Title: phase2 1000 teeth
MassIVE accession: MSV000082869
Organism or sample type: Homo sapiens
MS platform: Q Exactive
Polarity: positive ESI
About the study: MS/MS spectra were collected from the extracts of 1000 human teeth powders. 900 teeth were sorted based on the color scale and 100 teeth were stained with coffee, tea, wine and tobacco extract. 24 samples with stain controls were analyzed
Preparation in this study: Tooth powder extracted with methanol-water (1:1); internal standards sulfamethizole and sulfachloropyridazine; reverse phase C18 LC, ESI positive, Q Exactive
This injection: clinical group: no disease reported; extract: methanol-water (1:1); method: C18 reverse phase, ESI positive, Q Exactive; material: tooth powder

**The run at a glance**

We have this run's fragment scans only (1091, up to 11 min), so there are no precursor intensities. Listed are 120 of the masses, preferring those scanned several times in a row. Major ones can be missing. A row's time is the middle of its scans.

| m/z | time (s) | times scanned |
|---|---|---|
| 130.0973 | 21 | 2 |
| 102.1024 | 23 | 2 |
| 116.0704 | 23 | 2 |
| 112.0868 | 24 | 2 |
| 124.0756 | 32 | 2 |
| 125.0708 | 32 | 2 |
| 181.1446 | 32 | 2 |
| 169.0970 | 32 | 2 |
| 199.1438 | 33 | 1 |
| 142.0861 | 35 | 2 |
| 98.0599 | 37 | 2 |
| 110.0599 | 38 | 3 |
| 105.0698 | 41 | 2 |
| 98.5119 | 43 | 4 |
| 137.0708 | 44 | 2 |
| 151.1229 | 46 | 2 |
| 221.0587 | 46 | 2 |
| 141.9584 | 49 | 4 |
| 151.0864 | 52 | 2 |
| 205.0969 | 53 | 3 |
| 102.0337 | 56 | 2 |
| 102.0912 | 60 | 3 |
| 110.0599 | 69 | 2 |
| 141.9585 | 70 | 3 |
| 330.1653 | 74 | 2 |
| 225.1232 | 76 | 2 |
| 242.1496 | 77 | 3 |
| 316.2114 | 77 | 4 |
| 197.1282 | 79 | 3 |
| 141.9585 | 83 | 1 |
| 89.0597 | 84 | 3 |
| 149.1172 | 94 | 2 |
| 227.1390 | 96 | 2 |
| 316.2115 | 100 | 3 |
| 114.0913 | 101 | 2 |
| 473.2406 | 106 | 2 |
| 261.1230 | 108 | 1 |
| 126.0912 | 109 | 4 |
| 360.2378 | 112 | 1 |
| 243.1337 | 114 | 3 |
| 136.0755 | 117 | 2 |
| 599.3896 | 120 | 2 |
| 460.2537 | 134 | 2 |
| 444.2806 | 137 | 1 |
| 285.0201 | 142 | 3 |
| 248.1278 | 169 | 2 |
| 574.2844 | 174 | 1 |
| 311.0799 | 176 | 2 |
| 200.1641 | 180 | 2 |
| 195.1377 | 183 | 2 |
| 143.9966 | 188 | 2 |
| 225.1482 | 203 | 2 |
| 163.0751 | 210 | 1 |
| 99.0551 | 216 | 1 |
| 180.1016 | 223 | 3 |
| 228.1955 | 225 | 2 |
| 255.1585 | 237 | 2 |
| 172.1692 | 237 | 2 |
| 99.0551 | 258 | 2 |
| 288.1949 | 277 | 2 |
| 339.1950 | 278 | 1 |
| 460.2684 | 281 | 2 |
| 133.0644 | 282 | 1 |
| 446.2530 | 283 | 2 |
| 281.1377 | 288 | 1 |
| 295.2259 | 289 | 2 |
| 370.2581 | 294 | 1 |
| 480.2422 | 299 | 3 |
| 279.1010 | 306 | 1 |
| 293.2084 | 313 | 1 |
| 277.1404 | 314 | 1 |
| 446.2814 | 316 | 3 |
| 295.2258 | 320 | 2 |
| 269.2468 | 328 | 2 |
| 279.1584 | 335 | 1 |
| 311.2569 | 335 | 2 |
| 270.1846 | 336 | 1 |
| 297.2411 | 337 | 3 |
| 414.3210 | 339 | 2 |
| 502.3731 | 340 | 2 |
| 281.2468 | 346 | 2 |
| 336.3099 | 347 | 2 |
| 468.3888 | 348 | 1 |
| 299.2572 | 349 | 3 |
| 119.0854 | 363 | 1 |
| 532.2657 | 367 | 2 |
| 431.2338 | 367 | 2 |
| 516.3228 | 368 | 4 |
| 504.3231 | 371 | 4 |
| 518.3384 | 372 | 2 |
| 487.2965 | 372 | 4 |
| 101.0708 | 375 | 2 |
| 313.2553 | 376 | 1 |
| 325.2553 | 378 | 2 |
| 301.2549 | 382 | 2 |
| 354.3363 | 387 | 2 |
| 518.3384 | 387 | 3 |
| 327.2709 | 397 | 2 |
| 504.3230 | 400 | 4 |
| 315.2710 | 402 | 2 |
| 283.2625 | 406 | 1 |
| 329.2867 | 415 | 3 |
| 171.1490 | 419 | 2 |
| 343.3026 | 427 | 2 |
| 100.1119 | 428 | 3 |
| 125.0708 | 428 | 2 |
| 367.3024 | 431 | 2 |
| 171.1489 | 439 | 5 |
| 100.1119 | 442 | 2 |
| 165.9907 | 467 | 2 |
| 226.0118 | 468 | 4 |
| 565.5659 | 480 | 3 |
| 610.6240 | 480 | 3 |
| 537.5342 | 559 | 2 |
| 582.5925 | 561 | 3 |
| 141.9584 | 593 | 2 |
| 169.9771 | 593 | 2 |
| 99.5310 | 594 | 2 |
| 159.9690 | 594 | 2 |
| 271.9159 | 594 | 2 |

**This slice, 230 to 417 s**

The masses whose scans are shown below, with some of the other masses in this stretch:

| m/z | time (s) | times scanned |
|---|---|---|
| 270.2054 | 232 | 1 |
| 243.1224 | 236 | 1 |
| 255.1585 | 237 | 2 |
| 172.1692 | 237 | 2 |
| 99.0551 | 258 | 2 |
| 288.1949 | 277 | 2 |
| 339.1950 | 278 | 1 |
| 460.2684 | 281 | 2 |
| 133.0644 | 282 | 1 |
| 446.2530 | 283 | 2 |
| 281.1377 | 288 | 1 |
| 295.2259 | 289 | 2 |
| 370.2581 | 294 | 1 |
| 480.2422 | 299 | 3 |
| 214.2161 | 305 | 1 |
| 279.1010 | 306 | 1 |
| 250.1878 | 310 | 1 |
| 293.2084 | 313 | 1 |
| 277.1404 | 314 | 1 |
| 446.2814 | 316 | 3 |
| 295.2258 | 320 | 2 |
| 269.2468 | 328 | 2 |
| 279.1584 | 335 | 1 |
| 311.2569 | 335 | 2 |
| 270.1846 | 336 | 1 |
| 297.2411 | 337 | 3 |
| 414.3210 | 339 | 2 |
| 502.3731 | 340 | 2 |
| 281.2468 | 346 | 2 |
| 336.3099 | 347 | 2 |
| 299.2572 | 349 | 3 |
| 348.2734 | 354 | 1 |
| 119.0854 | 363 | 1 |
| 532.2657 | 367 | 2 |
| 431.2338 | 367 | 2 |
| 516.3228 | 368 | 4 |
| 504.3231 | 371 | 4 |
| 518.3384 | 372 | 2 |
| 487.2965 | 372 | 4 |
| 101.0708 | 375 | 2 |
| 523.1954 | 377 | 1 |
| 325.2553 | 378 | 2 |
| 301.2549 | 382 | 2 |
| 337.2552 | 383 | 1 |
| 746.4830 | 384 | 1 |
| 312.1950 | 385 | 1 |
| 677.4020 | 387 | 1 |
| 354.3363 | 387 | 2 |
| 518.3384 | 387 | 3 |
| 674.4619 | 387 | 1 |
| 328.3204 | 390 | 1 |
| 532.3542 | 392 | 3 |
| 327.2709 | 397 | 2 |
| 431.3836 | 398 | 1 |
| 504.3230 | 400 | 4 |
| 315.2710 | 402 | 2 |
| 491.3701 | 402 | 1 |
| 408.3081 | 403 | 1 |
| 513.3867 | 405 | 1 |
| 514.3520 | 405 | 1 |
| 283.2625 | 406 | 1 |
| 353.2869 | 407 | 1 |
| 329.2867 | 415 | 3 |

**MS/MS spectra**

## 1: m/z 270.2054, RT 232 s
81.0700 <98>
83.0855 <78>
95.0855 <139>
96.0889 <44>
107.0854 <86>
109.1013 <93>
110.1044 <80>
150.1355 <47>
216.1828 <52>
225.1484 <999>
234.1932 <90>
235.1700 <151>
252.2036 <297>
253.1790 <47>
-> C15H28NO3+; most likely C15H24O3 as [M+NH4]+. No structure assigned. (p = 0.85).
Peaks:
  81.0700: C6H9+
  83.0855: C6H11+
  95.0855: C7H11+
  107.0854: C8H11+
  109.1013: C8H13+
  225.1484: C13H21O3+ loss of C2H7N
  235.1700: C15H23O2+ loss of H2O + NH3
  253.1790: C15H25O3+ loss of NH3

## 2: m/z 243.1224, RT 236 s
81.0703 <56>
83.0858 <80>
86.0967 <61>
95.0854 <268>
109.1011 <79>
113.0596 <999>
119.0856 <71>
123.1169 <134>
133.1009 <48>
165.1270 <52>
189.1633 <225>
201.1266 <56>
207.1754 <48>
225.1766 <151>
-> Best ion formula, uncertain: C12H19O5+. (p = 0.83).
Peaks:
  81.0703: C6H9+
  83.0858: C6H11+
  95.0854: C7H11+
  109.1011: C8H13+
  113.0596: C6H9O2+
  119.0856: C9H11+
  123.1169: C9H15+
  133.1009: C10H13+
  165.1270: C11H17O+ loss of CH2O4

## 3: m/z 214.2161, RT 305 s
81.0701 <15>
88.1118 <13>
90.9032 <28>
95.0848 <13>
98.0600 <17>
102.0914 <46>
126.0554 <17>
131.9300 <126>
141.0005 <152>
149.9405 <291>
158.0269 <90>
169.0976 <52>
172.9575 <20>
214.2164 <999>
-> Best ion formula, uncertain: C13H28NO+.

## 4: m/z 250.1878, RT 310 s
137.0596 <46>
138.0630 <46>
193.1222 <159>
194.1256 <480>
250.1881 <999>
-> Ion formula C16H25O2+; adduct and structure open. What was isolated is the M+1 isotope of that ion.

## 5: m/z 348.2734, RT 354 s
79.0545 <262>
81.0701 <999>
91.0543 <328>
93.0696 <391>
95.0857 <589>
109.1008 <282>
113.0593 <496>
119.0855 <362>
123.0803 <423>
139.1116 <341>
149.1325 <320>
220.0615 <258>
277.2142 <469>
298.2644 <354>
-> Best ion formula, uncertain: C18H38NO5+. (p = 0.84).
Peaks:
  79.0545: C6H7+
  81.0701: C6H9+
  91.0543: C7H7+
  93.0696: C7H9+
  95.0857: C7H11+
  109.1008: C8H13+
  113.0593: C6H9O2+
  119.0855: C9H11+
  123.0803: C8H11O+
  139.1116: C9H15O+
  149.1325: C11H17+

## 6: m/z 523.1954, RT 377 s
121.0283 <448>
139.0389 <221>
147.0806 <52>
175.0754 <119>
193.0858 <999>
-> C29H31O9+; most likely C29H30O9 as [M+H]+. No structure assigned. This ion alone may not settle the call. (p = 0.74).
Peaks:
  121.0283: C7H5O2+
  139.0389: C7H7O3+
  147.0806: C10H11O+
  175.0754: C11H11O2+
  193.0858: C11H13O3+

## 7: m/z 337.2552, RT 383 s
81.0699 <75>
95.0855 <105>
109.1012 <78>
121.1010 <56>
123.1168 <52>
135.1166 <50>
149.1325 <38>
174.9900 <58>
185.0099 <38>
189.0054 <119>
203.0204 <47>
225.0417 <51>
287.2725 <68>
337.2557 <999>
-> Fragments with one fitting formula: 149.1325 C11H17+, 135.1166 C10H15+, 123.1168 C9H15+, 121.1010 C9H13+, 109.1012 C8H13+, 95.0855 C7H11+, 81.0699 C6H9+. Formula: undetermined. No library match.

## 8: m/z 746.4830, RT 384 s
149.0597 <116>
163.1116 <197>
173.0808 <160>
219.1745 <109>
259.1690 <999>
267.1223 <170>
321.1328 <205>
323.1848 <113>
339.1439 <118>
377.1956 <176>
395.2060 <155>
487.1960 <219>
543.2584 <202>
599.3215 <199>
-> C42H68NO10+; most likely C42H64O10 as [M+NH4]+. No structure assigned. (p = 0.88).
Possible structures for C42H64O10 [M+NH4]+ (probability):
  CC(C)(C)c1cc(CCC(=O)OCC(CO)(COC(=O)CCO)COC(=O)CCc2cc(C(C)(C)C)c(O)c(C(C)(C)C)c2)cc(C(C)(C)C)c1O (in silico), p=0.06
  CC(C)(C)c1cc(CCC(=O)OCC(CO)(COCCC(=O)O)COC(=O)CCc2cc(C(C)(C)C)c(O)c(C(C)(C)C)c2)cc(C(C)(C)C)c1O (in silico), p=0.06
  something else, p=0.88
Peaks:
  149.0597: C9H9O2+
  163.1116: C11H15O+
  173.0808: C8H13O4+
  219.1745: C15H23O+
  259.1690: C17H23O2+
  267.1223: C14H19O5+
  321.1328: C17H21O6+
  323.1848: C18H27O5+
  339.1439: C17H23O7+
  377.1956: C21H29O6+
  395.2060: C21H31O7+

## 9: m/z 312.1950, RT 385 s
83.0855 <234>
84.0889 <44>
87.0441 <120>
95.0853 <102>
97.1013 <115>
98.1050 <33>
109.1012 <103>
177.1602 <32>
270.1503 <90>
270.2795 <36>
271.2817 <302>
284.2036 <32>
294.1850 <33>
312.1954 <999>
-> Ion formula C20H26NO2+; adduct and structure open. (p = 0.94).
Peaks:
  83.0855: C6H11+
  87.0441: C4H7O2+
  95.0853: C7H11+
  97.1013: C7H13+
  109.1012: C8H13+
  294.1850: C20H24NO+ loss of H2O
  312.1954: precursor

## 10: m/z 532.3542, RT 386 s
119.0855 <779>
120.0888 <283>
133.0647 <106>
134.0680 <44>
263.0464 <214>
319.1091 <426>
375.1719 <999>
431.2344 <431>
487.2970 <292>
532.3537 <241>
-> Losses from the precursor: C2H7N to 487.2970. Fragments with one fitting formula: 119.0855 C9H11+. Formula: undetermined. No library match.

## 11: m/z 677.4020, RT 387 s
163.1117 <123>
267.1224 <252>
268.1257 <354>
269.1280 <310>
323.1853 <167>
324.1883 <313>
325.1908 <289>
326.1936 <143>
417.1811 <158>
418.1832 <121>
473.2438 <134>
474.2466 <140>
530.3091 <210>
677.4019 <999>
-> Fragments with one fitting formula: 163.1117 C11H15O+. Formula: undetermined. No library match.

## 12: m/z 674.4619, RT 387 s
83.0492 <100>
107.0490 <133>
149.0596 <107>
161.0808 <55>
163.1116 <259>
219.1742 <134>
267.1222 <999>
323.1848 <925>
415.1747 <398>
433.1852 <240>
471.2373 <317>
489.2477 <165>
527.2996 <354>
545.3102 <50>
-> [M+NH4]+ of C39H60O8, probably CC(C)(C)c1cc(CCC(=O)OCC(CO)(CO)COC(=O)CCc2cc(C(C)(C)C)c(O)c(C(C)(C)C)c2)cc(C(C)(C)C)c1O. (p = 0.77).
Possible structures for C39H60O8 [M+NH4]+ (probability):
  CC(C)(C)c1cc(CCC(=O)OCC(CO)(CO)COC(=O)CCc2cc(C(C)(C)C)c(O)c(C(C)(C)C)c2)cc(C(C)(C)C)c1O, p=0.77
  something else, p=0.23
Peaks:
  83.0492: C5H7O+
  107.0490: C7H7O+ hydroxybenzyl
  149.0596: C9H9O2+
  161.0808: C7H13O4+
  163.1116: C11H15O+
  219.1742: C15H23O+
  267.1222: C14H19O5+
  323.1848: C18H27O5+
  433.1852: C23H29O8+
  489.2477: C27H37O8+
  545.3102: C31H45O8+

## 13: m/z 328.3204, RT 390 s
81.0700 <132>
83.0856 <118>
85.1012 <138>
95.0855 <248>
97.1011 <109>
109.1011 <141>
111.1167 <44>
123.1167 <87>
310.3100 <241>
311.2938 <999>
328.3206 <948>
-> Likely NAE 18:0, CCCCCCCCCCCCCCCCCC(=O)NCCO or a close isomer (C20H41NO2, [M+H]+). (p = 0.82).
Peaks:
  81.0700: C6H9+
  83.0856: C6H11+
  85.1012: C6H13+
  95.0855: C7H11+
  97.1011: C7H13+
  109.1011: C8H13+
  111.1167: C8H15+
  123.1167: C9H15+
  310.3100: C20H40NO+ loss of H2O
  311.2938: C20H39O2+ loss of NH3
  328.3206: precursor

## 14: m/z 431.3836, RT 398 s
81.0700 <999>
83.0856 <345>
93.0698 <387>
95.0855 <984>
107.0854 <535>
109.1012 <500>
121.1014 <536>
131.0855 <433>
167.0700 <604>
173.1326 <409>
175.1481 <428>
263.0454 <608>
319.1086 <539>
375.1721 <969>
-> Fragments with one fitting formula: 173.1326 C13H17+, 131.0855 C10H11+, 121.1014 C9H13+, 109.1012 C8H13+, 107.0854 C8H11+, 95.0855 C7H11+, 93.0698 C7H9+, 83.0856 C6H11+, 81.0700 C6H9+. Formula: undetermined. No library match.

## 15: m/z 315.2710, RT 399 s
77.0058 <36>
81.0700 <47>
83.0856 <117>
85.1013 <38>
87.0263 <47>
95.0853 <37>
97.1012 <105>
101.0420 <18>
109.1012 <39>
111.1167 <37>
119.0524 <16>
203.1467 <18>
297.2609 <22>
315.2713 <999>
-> C19H39OS+; most likely C19H38OS as [M+H]+. No structure assigned. (p = 0.77).
Peaks:
  77.0058: C2H5OS+
  81.0700: C6H9+
  83.0856: C6H11+
  85.1013: C6H13+
  87.0263: C4H7S+
  95.0853: C7H11+
  97.1012: C7H13+
  101.0420: C5H9S+
  109.1012: C8H13+
  111.1167: C8H15+
  119.0524: C5H11OS+
  203.1467: C11H23OS+
  297.2609: C19H37S+ loss of H2O
  315.2713: precursor

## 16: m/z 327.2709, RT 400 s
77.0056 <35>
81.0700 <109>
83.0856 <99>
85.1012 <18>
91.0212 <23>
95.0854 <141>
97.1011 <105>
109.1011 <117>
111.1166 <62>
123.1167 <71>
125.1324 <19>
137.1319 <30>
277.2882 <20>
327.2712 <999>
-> Best ion formula, uncertain: C20H39OS+. (p = 0.59).
Peaks:
  77.0056: C2H5OS+
  81.0700: C6H9+
  83.0856: C6H11+
  85.1012: C6H13+
  91.0212: C3H7OS+
  95.0854: C7H11+
  97.1011: C7H13+
  109.1011: C8H13+
  111.1166: C8H15+
  123.1167: C9H15+
  125.1324: C9H17+
  137.1319: C10H17+
  277.2882: C20H37+ loss of H2OS
  327.2712: precursor

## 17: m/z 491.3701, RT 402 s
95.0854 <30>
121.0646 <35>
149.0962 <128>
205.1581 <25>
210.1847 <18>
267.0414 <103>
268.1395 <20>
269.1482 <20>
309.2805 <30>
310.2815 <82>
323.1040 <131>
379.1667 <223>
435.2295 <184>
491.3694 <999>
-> Best ion formula, uncertain: C28H52NaO5+. This scan alone may not settle the call.

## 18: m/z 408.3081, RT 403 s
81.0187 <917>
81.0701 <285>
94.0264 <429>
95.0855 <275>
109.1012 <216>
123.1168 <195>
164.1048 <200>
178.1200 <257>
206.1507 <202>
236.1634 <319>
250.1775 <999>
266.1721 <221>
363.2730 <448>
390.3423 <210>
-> C22H43NNaO4+; most likely C22H43NO4 as [M+Na]+. No structure assigned. This ion alone may not settle the call. (p = 0.76).
Peaks:
  81.0701: C6H9+
  94.0264: C3H5NNaO+
  95.0855: C7H11+
  109.1012: C8H13+
  123.1168: C9H15+
  164.1048: C8H15NNaO+
  178.1200: C9H17NNaO+
  206.1507: C11H21NNaO+
  250.1775: C13H25NNaO2+
  266.1721: C13H25NNaO3+

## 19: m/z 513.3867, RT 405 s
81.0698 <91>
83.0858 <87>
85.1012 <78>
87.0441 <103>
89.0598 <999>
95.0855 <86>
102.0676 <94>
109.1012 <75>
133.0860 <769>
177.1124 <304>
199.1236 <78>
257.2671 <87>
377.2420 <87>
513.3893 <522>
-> Fragments with one fitting formula: 133.0860 C6H13O3+, 109.1012 C8H13+, 95.0855 C7H11+, 89.0598 C4H9O2+, 87.0441 C4H7O2+, 85.1012 C6H13+, 83.0858 C6H11+, 81.0698 C6H9+. Often a marker: 133.0860 (polyethylene glycol unit), 89.0598 (polyethylene glycol unit); isomers are possible. Formula: undetermined. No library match.

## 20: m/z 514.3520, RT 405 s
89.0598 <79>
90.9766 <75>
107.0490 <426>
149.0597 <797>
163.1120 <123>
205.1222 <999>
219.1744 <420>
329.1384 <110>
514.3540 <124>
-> C31H48NO5+; most likely C31H44O5 as [M+NH4]+. No structure assigned. (p = 0.88).
Possible structures for C31H44O5 [M+NH4]+ (probability):
  Cc1cc(CCC(=O)O)cc(C(C)(C)C)c1OC(=O)CCc1cc(C(C)(C)C)c(O)c(C(C)(C)C)c1, p=0.15
  something else, p=0.85
Peaks:
  107.0490: C7H7O+
  149.0597: C9H9O2+
  163.1120: C11H15O+
  205.1222: C13H17O2+
  219.1744: C15H23O+
  329.1384: C19H21O5+
  514.3540: precursor

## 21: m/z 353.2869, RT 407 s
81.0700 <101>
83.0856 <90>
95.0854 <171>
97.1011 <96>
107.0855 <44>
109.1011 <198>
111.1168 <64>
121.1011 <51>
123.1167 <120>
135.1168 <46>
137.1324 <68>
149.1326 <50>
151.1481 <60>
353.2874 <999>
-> Candidate ion formulas, none certain: C22H41OS+ 0.50. Under C22H41OS+: peaks explained: 151.1481 C11H19+, 149.1326 C11H17+, 137.1324 C10H17+, 135.1168 C10H15+, 123.1167 C9H15+, 121.1011 C9H13+, 111.1168 C8H15+, 109.1011 C8H13+, 107.0855 C8H11+, 97.1011 C7H13+, 95.0854 C7H11+, 83.0856 C6H11+, 81.0700 C6H9+. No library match.

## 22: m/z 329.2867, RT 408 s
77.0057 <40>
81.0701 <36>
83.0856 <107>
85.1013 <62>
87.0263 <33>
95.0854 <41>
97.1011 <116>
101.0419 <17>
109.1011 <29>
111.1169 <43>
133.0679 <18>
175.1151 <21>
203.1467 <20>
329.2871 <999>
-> C20H41OS+; most likely C20H40OS as [M+H]+. No structure assigned. (p = 0.75).
Peaks:
  77.0057: C2H5OS+
  81.0701: C6H9+
  83.0856: C6H11+
  85.1013: C6H13+
  87.0263: C4H7S+
  95.0854: C7H11+
  97.1011: C7H13+
  101.0419: C5H9S+
  109.1011: C8H13+
  111.1169: C8H15+
  133.0679: C6H13OS+
  175.1151: C9H19OS+
  203.1467: C11H23OS+
  329.2871: precursor

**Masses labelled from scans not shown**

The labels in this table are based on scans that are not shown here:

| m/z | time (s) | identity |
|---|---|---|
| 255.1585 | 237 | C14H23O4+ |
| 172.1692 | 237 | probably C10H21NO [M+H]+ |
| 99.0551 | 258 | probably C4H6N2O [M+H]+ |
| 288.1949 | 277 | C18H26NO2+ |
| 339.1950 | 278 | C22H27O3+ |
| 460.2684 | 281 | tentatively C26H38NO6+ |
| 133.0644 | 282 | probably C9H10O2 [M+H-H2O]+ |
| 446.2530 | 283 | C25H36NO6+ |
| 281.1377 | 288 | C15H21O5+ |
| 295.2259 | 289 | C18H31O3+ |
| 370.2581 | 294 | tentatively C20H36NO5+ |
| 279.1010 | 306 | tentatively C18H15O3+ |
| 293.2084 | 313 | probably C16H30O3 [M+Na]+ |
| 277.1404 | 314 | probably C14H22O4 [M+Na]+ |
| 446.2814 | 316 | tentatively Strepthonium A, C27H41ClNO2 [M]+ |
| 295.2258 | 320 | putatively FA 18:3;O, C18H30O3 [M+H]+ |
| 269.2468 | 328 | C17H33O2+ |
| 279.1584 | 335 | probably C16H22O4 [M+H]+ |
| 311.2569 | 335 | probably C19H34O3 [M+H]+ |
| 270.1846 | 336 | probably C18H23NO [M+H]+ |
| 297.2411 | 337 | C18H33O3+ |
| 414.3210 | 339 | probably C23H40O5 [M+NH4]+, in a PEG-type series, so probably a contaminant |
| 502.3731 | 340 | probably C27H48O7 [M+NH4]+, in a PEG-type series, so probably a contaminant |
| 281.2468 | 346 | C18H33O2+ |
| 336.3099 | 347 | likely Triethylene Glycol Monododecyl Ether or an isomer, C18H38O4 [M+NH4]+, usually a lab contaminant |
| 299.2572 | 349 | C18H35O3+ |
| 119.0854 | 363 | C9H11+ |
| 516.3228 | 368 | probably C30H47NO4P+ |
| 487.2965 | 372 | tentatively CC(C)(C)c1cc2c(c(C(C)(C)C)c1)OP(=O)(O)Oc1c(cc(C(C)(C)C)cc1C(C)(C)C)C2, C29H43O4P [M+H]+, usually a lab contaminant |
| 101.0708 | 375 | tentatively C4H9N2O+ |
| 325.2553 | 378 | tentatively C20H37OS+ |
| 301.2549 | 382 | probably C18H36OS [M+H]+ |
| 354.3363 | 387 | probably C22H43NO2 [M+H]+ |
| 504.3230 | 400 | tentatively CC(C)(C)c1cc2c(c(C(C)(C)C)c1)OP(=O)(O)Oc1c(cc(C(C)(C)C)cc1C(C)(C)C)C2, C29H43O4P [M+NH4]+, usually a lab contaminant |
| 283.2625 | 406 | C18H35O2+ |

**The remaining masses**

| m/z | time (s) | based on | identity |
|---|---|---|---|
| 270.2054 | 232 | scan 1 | probably C15H24O3 [M+NH4]+ |
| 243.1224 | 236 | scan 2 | tentatively C12H19O5+ |
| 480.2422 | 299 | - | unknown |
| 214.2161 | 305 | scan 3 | tentatively C13H28NO+ |
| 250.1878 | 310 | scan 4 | perhaps an isotope peak of C16H25O2+ |
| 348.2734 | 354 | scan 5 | tentatively C18H38NO5+ |
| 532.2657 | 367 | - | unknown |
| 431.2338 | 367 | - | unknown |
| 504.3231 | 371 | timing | probably [M+NH4]+ of the molecule that gives 487.2965 (C29H43O4P), usually a lab contaminant |
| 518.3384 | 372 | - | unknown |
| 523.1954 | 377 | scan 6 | probably C29H30O9 [M+H]+ |
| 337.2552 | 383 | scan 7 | unknown |
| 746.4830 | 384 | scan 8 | probably C42H64O10 [M+NH4]+ |
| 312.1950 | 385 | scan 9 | C20H26NO2+ |
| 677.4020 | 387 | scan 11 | unknown |
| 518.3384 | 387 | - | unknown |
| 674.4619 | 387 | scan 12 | likely CC(C)(C)c1cc(CCC(=O)OCC(CO)(CO)COC(=O)CCc2cc(C(C)(C)C)c(O)c(C(C)(C)C)c2)cc(C(C)(C)C)c1O, C39H60O8 [M+NH4]+, usually a lab contaminant |
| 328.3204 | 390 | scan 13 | likely NAE 18:0 or an isomer, C20H41NO2 [M+H]+ |
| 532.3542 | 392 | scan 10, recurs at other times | unknown (perhaps background, or a peak's tail) |
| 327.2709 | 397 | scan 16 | tentatively C20H39OS+ |
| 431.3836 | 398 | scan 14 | unknown |
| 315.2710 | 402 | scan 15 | probably C19H38OS [M+H]+ |
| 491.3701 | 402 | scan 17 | tentatively C28H52NaO5+ |
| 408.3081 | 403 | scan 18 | probably C22H43NO4 [M+Na]+ |
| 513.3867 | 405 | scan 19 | unknown |
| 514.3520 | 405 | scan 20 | probably C31H44O5 [M+NH4]+ |
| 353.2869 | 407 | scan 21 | unknown |
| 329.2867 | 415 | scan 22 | probably C20H40OS [M+H]+ |

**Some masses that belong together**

- At 372 s, 2 masses probably come from one molecule, tentatively CC(C)(C)c1cc2c(c(C(C)(C)C)c1)OP(=O)(O)Oc1c(cc(C(C)(C)C)cc1C(C)(C)C)C2 (C29H43O4P), usually a lab contaminant: 487.2965 [M+H]+ and 504.3231 [M+NH4]+.